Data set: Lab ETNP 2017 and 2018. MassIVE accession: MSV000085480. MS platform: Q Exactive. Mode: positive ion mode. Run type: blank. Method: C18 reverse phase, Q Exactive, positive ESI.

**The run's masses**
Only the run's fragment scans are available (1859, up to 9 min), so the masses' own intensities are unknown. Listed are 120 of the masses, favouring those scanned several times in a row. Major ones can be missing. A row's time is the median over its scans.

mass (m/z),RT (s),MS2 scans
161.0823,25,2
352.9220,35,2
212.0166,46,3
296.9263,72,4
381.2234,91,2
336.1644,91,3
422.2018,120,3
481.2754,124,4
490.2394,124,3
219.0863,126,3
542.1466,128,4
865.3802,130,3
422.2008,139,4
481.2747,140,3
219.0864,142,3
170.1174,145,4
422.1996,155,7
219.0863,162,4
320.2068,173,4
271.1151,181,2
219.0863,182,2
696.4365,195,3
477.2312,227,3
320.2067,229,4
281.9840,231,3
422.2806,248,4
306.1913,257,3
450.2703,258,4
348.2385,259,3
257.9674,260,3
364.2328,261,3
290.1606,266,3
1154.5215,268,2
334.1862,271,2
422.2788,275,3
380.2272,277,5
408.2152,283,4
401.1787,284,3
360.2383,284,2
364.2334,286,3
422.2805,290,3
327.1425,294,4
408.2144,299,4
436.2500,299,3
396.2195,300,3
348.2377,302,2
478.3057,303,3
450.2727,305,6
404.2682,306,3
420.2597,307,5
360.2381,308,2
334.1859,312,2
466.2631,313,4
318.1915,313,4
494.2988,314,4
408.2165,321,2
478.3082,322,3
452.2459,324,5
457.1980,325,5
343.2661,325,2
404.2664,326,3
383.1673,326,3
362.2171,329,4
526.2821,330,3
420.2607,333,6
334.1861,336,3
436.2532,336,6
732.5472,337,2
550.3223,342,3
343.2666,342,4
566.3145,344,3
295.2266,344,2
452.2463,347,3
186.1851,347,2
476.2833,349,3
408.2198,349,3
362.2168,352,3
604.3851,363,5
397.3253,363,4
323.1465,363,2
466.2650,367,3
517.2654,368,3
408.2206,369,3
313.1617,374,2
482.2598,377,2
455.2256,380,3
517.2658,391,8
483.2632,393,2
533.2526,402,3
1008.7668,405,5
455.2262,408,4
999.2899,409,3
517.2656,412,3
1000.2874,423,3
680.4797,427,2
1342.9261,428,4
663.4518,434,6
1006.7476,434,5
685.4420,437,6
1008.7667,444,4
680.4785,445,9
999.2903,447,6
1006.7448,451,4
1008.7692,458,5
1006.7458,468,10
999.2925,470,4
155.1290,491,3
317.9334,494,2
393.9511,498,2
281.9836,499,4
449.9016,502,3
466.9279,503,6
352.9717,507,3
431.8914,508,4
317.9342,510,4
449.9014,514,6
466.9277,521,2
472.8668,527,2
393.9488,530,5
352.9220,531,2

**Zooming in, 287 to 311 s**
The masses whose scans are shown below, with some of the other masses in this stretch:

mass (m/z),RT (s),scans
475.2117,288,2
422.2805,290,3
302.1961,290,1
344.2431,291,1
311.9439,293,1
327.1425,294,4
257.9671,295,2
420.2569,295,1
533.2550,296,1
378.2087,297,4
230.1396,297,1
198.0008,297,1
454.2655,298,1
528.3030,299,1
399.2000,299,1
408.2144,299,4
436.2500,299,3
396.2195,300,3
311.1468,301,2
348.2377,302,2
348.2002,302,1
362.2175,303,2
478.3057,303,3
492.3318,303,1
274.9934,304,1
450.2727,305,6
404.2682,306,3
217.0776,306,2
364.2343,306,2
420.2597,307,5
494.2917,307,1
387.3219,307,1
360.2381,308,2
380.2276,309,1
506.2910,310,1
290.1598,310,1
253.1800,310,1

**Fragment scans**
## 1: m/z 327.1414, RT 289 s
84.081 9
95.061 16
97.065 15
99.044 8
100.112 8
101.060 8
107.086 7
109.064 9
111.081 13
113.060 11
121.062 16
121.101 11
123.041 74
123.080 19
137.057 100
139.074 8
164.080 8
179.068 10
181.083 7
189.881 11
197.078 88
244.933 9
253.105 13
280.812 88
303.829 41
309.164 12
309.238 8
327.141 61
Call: Likely formula C14H24O7 ([M+Na]+, ion C14H24NaO7+). A better scan would help confirm this.
Peak formulas, by exact mass: 97.065 C6H9O+; 99.044 C5H7O2+; 101.060 C5H9O2+; 107.086 C8H11+; 109.064 C7H9O+; 111.081 C7H11O+; 113.060 C6H9O2+; 121.062 C6H10NaO+; 121.101 C9H13+; 123.041 C5H8NaO2+; 137.057 C6H10NaO2+; 139.074 C6H12NaO2+; 179.068 C8H12NaO3+; 181.083 C8H14NaO3+; 197.078 C8H14NaO4+; 253.105 C11H18NaO5+; 327.141 precursor

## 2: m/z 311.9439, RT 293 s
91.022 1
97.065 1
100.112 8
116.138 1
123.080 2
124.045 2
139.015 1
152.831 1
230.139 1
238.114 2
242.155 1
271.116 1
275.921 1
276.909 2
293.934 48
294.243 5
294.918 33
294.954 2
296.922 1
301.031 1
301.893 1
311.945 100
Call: Reads as inorganic or metal-containing ion.

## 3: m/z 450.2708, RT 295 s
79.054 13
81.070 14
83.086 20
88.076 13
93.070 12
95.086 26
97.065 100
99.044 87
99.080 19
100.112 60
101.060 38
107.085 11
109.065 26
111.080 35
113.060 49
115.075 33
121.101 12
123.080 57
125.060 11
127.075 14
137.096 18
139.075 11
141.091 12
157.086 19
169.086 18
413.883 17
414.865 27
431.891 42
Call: The ion is C21H40NO9+.
Peak formulas, by exact mass: 79.054 C6H7+; 81.070 C6H9+; 83.086 C6H11+; 93.070 C7H9+; 95.086 C7H11+; 97.065 C6H9O+; 99.044 C5H7O2+; 99.080 C6H11O+; 101.060 C5H9O2+; 107.085 C8H11+; 109.065 C7H9O+; 111.080 C7H11O+; 113.060 C6H9O2+; 115.075 C6H11O2+; 121.101 C9H13+; 125.060 C7H9O2+; 127.075 C7H11O2+; 137.096 C9H13O+; 139.075 C8H11O2+; 141.091 C8H13O2+; 157.086 C8H13O3+; 169.086 C9H13O3+

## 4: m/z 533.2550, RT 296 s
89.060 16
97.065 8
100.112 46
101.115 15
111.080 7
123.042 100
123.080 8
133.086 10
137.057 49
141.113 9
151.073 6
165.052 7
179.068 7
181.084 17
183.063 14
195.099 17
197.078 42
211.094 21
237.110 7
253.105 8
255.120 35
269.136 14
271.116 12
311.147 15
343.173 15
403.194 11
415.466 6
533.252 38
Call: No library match. Formula: undetermined. By mass alone: 100.112 C6H14N+, 97.065 C6H9O+, 89.060 C4H9O2+.

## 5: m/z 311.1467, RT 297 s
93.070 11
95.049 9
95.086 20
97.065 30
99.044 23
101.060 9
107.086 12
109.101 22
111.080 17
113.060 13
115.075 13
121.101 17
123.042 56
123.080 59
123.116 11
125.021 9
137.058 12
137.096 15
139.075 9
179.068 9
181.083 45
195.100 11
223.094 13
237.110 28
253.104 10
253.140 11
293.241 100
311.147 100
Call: Best ion formula, uncertain: C14H24NaO6+.
Peak formulas, by exact mass: 93.070 C7H9+; 95.049 C6H7O+; 95.086 C7H11+; 97.065 C6H9O+; 99.044 C5H7O2+; 101.060 C5H9O2+; 107.086 C8H11+; 109.101 C8H13+; 111.080 C7H11O+; 113.060 C6H9O2+; 115.075 C6H11O2+; 121.101 C9H13+; 123.042 C5H8NaO2+; 123.116 C9H15+; 125.021 C4H6NaO3+; 137.058 C6H10NaO2+; 137.096 C9H13O+; 139.075 C8H11O2+; 179.068 C8H12NaO3+; 181.083 C8H14NaO3+; 195.100 C9H16NaO3+; 223.094 C10H16NaO4+; 237.110 C11H18NaO4+; 253.140 C12H22NaO4+; 311.147 precursor

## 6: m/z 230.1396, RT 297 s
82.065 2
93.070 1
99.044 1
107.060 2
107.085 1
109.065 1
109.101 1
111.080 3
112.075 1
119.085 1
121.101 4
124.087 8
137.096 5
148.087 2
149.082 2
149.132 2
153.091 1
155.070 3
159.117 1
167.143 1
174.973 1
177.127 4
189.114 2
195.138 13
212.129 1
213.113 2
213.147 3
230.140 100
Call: Best ion formula, uncertain: C12H16N5+. This spectrum alone may not be enough to confirm it.

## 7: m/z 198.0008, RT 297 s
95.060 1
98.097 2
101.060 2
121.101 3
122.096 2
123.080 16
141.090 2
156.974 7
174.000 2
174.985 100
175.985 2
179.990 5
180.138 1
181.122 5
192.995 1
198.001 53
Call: Reads as metal adduct ion.

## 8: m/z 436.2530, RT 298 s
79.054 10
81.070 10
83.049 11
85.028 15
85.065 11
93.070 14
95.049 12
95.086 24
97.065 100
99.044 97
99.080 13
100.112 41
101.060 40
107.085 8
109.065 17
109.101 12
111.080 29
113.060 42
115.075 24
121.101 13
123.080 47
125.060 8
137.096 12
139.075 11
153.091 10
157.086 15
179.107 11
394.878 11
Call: Best ion formula, uncertain: C20H38NO9+.
Peak formulas, by exact mass: 79.054 C6H7+; 81.070 C6H9+; 83.049 C5H7O+; 85.028 C4H5O2+; 85.065 C5H9O+; 93.070 C7H9+; 95.049 C6H7O+; 95.086 C7H11+; 97.065 C6H9O+; 99.044 C5H7O2+; 99.080 C6H11O+; 101.060 C5H9O2+; 107.085 C8H11+; 109.065 C7H9O+; 109.101 C8H13+; 111.080 C7H11O+; 113.060 C6H9O2+; 115.075 C6H11O2+; 121.101 C9H13+; 125.060 C7H9O2+; 137.096 C9H13O+; 139.075 C8H11O2+; 153.091 C9H13O2+; 157.086 C8H13O3+; 179.107 C11H15O2+

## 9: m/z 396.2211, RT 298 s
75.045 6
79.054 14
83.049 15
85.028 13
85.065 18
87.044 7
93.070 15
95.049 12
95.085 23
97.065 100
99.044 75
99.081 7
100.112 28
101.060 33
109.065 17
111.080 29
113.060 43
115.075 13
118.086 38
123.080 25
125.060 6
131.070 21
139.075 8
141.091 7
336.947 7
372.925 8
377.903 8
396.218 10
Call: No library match. Candidate ion formulas, none certain: C21H34NO4S+, score 0.57. The first would be C21H33NO4S as [M+H]+. If C21H34NO4S+: fragment formulas: 141.091 C8H13O2+, 139.075 C8H11O2+, 131.070 C6H11O3+, 125.060 C7H9O2+, 118.086 C5H12NO2+, 115.075 C6H11O2+, 113.060 C6H9O2+, 111.080 C7H11O+, 109.065 C7H9O+, 101.060 C5H9O2+, 100.112 C6H14N+, 99.081 C6H11O+, 99.044 C5H7O2+, 97.065 C6H9O+, 95.085 C7H11+, 95.049 C6H7O+, 93.070 C7H9+, 87.044 C4H7O2+, 85.065 C5H9O+, 85.028 C4H5O2+, 83.049 C5H7O+, 79.054 C6H7+, 75.045 C3H7O2+.

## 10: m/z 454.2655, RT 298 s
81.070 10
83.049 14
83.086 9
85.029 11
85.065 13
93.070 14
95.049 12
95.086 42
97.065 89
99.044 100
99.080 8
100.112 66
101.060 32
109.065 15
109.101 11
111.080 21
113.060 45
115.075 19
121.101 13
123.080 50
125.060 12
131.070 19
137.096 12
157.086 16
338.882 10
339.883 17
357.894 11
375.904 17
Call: Best ion formula, uncertain: C20H40NO10+.
Peak formulas, by exact mass: 81.070 C6H9+; 83.049 C5H7O+; 83.086 C6H11+; 85.029 C4H5O2+; 85.065 C5H9O+; 93.070 C7H9+; 95.049 C6H7O+; 95.086 C7H11+; 97.065 C6H9O+; 99.044 C5H7O2+; 99.080 C6H11O+; 101.060 C5H9O2+; 109.065 C7H9O+; 109.101 C8H13+; 111.080 C7H11O+; 113.060 C6H9O2+; 115.075 C6H11O2+; 121.101 C9H13+; 125.060 C7H9O2+; 131.070 C6H11O3+; 137.096 C9H13O+; 157.086 C8H13O3+

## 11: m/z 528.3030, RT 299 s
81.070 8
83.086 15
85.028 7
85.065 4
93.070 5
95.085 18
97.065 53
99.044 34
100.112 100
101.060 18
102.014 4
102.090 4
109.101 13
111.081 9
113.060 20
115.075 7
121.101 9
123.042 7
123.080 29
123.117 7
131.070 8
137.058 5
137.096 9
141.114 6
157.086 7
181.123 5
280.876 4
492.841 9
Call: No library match. Candidate ion formulas, none certain: C23H46NO12+, score 0.37. By mass alone: 157.086 C8H13O3+, 141.114 C6H13N4+, 137.096 C9H13O+, 123.117 C9H15+, 121.101 C9H13+, 115.075 C6H11O2+, 113.060 C6H9O2+, 111.081 C7H11O+, 109.101 C8H13+, 101.060 C5H9O2+, 100.112 C6H14N+, 99.044 C5H7O2+, 97.065 C6H9O+, 95.085 C7H11+, 93.070 C7H9+, 85.028 C4H5O2+, 83.086 C6H11+, 81.070 C6H9+.

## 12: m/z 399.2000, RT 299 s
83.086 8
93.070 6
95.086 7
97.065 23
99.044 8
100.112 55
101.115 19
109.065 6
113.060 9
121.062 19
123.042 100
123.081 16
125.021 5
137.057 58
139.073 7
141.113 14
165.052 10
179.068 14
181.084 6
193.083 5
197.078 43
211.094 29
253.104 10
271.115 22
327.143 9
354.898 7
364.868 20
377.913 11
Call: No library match. Formula: undetermined. By mass alone: 141.113 C6H13N4+, 113.060 C6H9O2+, 109.065 C7H9O+, 100.112 C6H14N+, 99.044 C5H7O2+, 97.065 C6H9O+, 95.086 C7H11+, 93.070 C7H9+, 83.086 C6H11+.

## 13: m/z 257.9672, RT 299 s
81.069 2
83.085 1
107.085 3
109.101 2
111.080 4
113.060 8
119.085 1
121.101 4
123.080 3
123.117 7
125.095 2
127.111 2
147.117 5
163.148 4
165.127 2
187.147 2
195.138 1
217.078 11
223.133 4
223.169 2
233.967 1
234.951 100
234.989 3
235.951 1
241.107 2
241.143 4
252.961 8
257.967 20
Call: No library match. Formula: undetermined.

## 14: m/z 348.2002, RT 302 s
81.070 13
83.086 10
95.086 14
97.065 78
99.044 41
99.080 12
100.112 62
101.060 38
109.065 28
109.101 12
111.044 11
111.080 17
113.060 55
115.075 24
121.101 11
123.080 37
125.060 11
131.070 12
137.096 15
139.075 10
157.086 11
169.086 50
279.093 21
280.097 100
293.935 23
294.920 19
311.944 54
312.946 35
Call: The ion is C16H30NO7+.
Peak formulas, by exact mass: 81.070 C6H9+; 83.086 C6H11+; 95.086 C7H11+; 97.065 C6H9O+; 99.044 C5H7O2+; 99.080 C6H11O+; 101.060 C5H9O2+; 109.065 C7H9O+; 109.101 C8H13+; 111.044 C6H7O2+; 111.080 C7H11O+; 113.060 C6H9O2+; 115.075 C6H11O2+; 121.101 C9H13+; 125.060 C7H9O2+; 131.070 C6H11O3+; 137.096 C9H13O+; 139.075 C8H11O2+; 157.086 C8H13O3+; 169.086 C9H13O3+

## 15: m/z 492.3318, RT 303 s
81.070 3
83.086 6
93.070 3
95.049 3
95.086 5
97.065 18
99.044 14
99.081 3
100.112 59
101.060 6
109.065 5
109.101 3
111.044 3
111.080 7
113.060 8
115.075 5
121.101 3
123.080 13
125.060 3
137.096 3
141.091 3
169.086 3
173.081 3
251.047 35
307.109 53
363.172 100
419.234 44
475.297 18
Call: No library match. Formula: undetermined. By mass alone: 115.075 C6H11O2+, 113.060 C6H9O2+, 111.080 C7H11O+, 109.065 C7H9O+, 101.060 C5H9O2+, 100.112 C6H14N+, 99.044 C5H7O2+, 97.065 C6H9O+, 83.086 C6H11+.

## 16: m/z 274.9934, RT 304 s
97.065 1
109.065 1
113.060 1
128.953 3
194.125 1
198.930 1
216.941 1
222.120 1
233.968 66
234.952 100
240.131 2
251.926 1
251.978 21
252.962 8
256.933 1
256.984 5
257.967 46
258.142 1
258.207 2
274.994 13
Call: Reads as inorganic or metal-containing ion.

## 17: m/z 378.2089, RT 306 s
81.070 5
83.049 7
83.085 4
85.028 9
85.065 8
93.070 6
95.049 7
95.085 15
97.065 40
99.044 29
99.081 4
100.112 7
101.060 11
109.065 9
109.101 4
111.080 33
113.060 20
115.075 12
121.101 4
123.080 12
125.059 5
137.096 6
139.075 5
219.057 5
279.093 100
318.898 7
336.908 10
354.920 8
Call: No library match. Candidate ion formulas, none certain: C21H32NO3S+, score 0.36. By mass alone: 137.096 C9H13O+, 115.075 C6H11O2+, 113.060 C6H9O2+, 111.080 C7H11O+, 109.065 C7H9O+, 101.060 C5H9O2+, 100.112 C6H14N+, 99.044 C5H7O2+, 97.065 C6H9O+, 95.085 C7H11+, 95.049 C6H7O+, 93.070 C7H9+, 85.065 C5H9O+, 85.028 C4H5O2+, 83.049 C5H7O+.

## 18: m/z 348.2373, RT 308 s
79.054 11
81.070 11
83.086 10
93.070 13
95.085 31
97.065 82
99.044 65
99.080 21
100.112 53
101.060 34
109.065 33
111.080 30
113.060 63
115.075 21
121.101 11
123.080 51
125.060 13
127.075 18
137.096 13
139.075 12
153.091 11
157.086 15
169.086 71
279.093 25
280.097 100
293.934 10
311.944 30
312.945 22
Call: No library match. Formula: undetermined. By mass alone: 157.086 C8H13O3+, 137.096 C9H13O+, 125.060 C7H9O2+, 121.101 C9H13+, 115.075 C6H11O2+, 113.060 C6H9O2+, 111.080 C7H11O+, 109.065 C7H9O+, 101.060 C5H9O2+, 100.112 C6H14N+, 99.080 C6H11O+, 99.044 C5H7O2+, 97.065 C6H9O+, 95.085 C7H11+, 93.070 C7H9+, 83.086 C6H11+, 81.070 C6H9+, 79.054 C6H7+.

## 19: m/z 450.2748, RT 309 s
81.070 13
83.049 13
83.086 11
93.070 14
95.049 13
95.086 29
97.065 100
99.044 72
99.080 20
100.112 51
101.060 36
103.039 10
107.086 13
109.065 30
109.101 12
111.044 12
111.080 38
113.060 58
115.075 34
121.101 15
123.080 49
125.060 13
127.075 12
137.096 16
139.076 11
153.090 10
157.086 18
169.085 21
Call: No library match. Candidate ion formulas, none certain: C27H36N3O3+, score 0.72. The first would be C27H35N3O3 as [M+H]+. If C27H36N3O3+: fragments: 157.086 C8H13O3+, 153.090 C9H13O2+, 139.076 C8H11O2+, 137.096 C9H13O+, 127.075 C7H11O2+, 125.060 C7H9O2+, 121.101 C9H13+, 115.075 C6H11O2+, 113.060 C6H9O2+, 111.080 C7H11O+, 111.044 C6H7O2+, 109.101 C8H13+, 109.065 C7H9O+, 107.086 C8H11+, 103.039 C4H7O3+, 101.060 C5H9O2+, 100.112 C6H14N+, 99.080 C6H11O+, 99.044 C5H7O2+, 97.065 C6H9O+, 95.086 C7H11+, 95.049 C6H7O+, 93.070 C7H9+, 83.086 C6H11+, 83.049 C5H7O+, 81.070 C6H9+.

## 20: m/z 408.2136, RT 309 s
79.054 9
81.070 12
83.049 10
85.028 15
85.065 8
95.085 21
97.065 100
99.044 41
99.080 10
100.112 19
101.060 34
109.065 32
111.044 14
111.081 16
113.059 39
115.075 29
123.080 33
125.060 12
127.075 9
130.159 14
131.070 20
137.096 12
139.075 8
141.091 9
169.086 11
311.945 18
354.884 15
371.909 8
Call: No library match. Candidate ion formulas, none certain: C20H30N3O6+, score 0.14. By mass alone: 169.086 C9H13O3+, 141.091 C8H13O2+, 137.096 C9H13O+, 130.159 C8H20N+, 127.075 C7H11O2+, 125.060 C7H9O2+, 115.075 C6H11O2+, 113.059 C6H9O2+, 111.081 C7H11O+, 111.044 C6H7O2+, 109.065 C7H9O+, 101.060 C5H9O2+, 100.112 C6H14N+, 99.080 C6H11O+, 99.044 C5H7O2+, 97.065 C6H9O+, 95.085 C7H11+, 85.065 C5H9O+, 85.028 C4H5O2+, 83.049 C5H7O+, 81.070 C6H9+, 79.054 C6H7+.

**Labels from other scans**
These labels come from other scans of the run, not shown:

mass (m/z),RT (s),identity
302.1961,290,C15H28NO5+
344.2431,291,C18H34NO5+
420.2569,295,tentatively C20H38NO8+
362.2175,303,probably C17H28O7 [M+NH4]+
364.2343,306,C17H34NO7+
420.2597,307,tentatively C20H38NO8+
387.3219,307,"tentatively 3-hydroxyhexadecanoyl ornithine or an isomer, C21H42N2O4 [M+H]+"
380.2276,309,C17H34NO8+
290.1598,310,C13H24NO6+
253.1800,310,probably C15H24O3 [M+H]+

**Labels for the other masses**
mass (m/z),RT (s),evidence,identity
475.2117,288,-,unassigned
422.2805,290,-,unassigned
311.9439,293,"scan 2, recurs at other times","probably an inorganic or metal-containing ion (perhaps background, or a peak's tail)"
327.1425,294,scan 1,probably C14H24O7 [M+Na]+
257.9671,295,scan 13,unassigned
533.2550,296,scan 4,unassigned
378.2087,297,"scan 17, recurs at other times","unassigned (perhaps background, or a peak's tail)"
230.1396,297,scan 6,tentatively C12H16N5+
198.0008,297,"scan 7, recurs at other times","probably a metal adduct ion (perhaps background, or a peak's tail)"
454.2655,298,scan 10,tentatively C20H40NO10+
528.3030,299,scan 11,unassigned
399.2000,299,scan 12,unassigned
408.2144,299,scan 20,unassigned
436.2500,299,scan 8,tentatively C20H38NO9+
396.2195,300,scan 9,unassigned
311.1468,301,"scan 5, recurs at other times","tentatively C14H24NaO6+ (perhaps background, or a peak's tail)"
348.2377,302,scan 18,unassigned
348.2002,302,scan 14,C16H30NO7+
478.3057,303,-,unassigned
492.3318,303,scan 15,unassigned
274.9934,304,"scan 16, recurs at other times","probably an inorganic or metal-containing ion (perhaps background, or a peak's tail)"
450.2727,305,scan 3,C21H40NO9+
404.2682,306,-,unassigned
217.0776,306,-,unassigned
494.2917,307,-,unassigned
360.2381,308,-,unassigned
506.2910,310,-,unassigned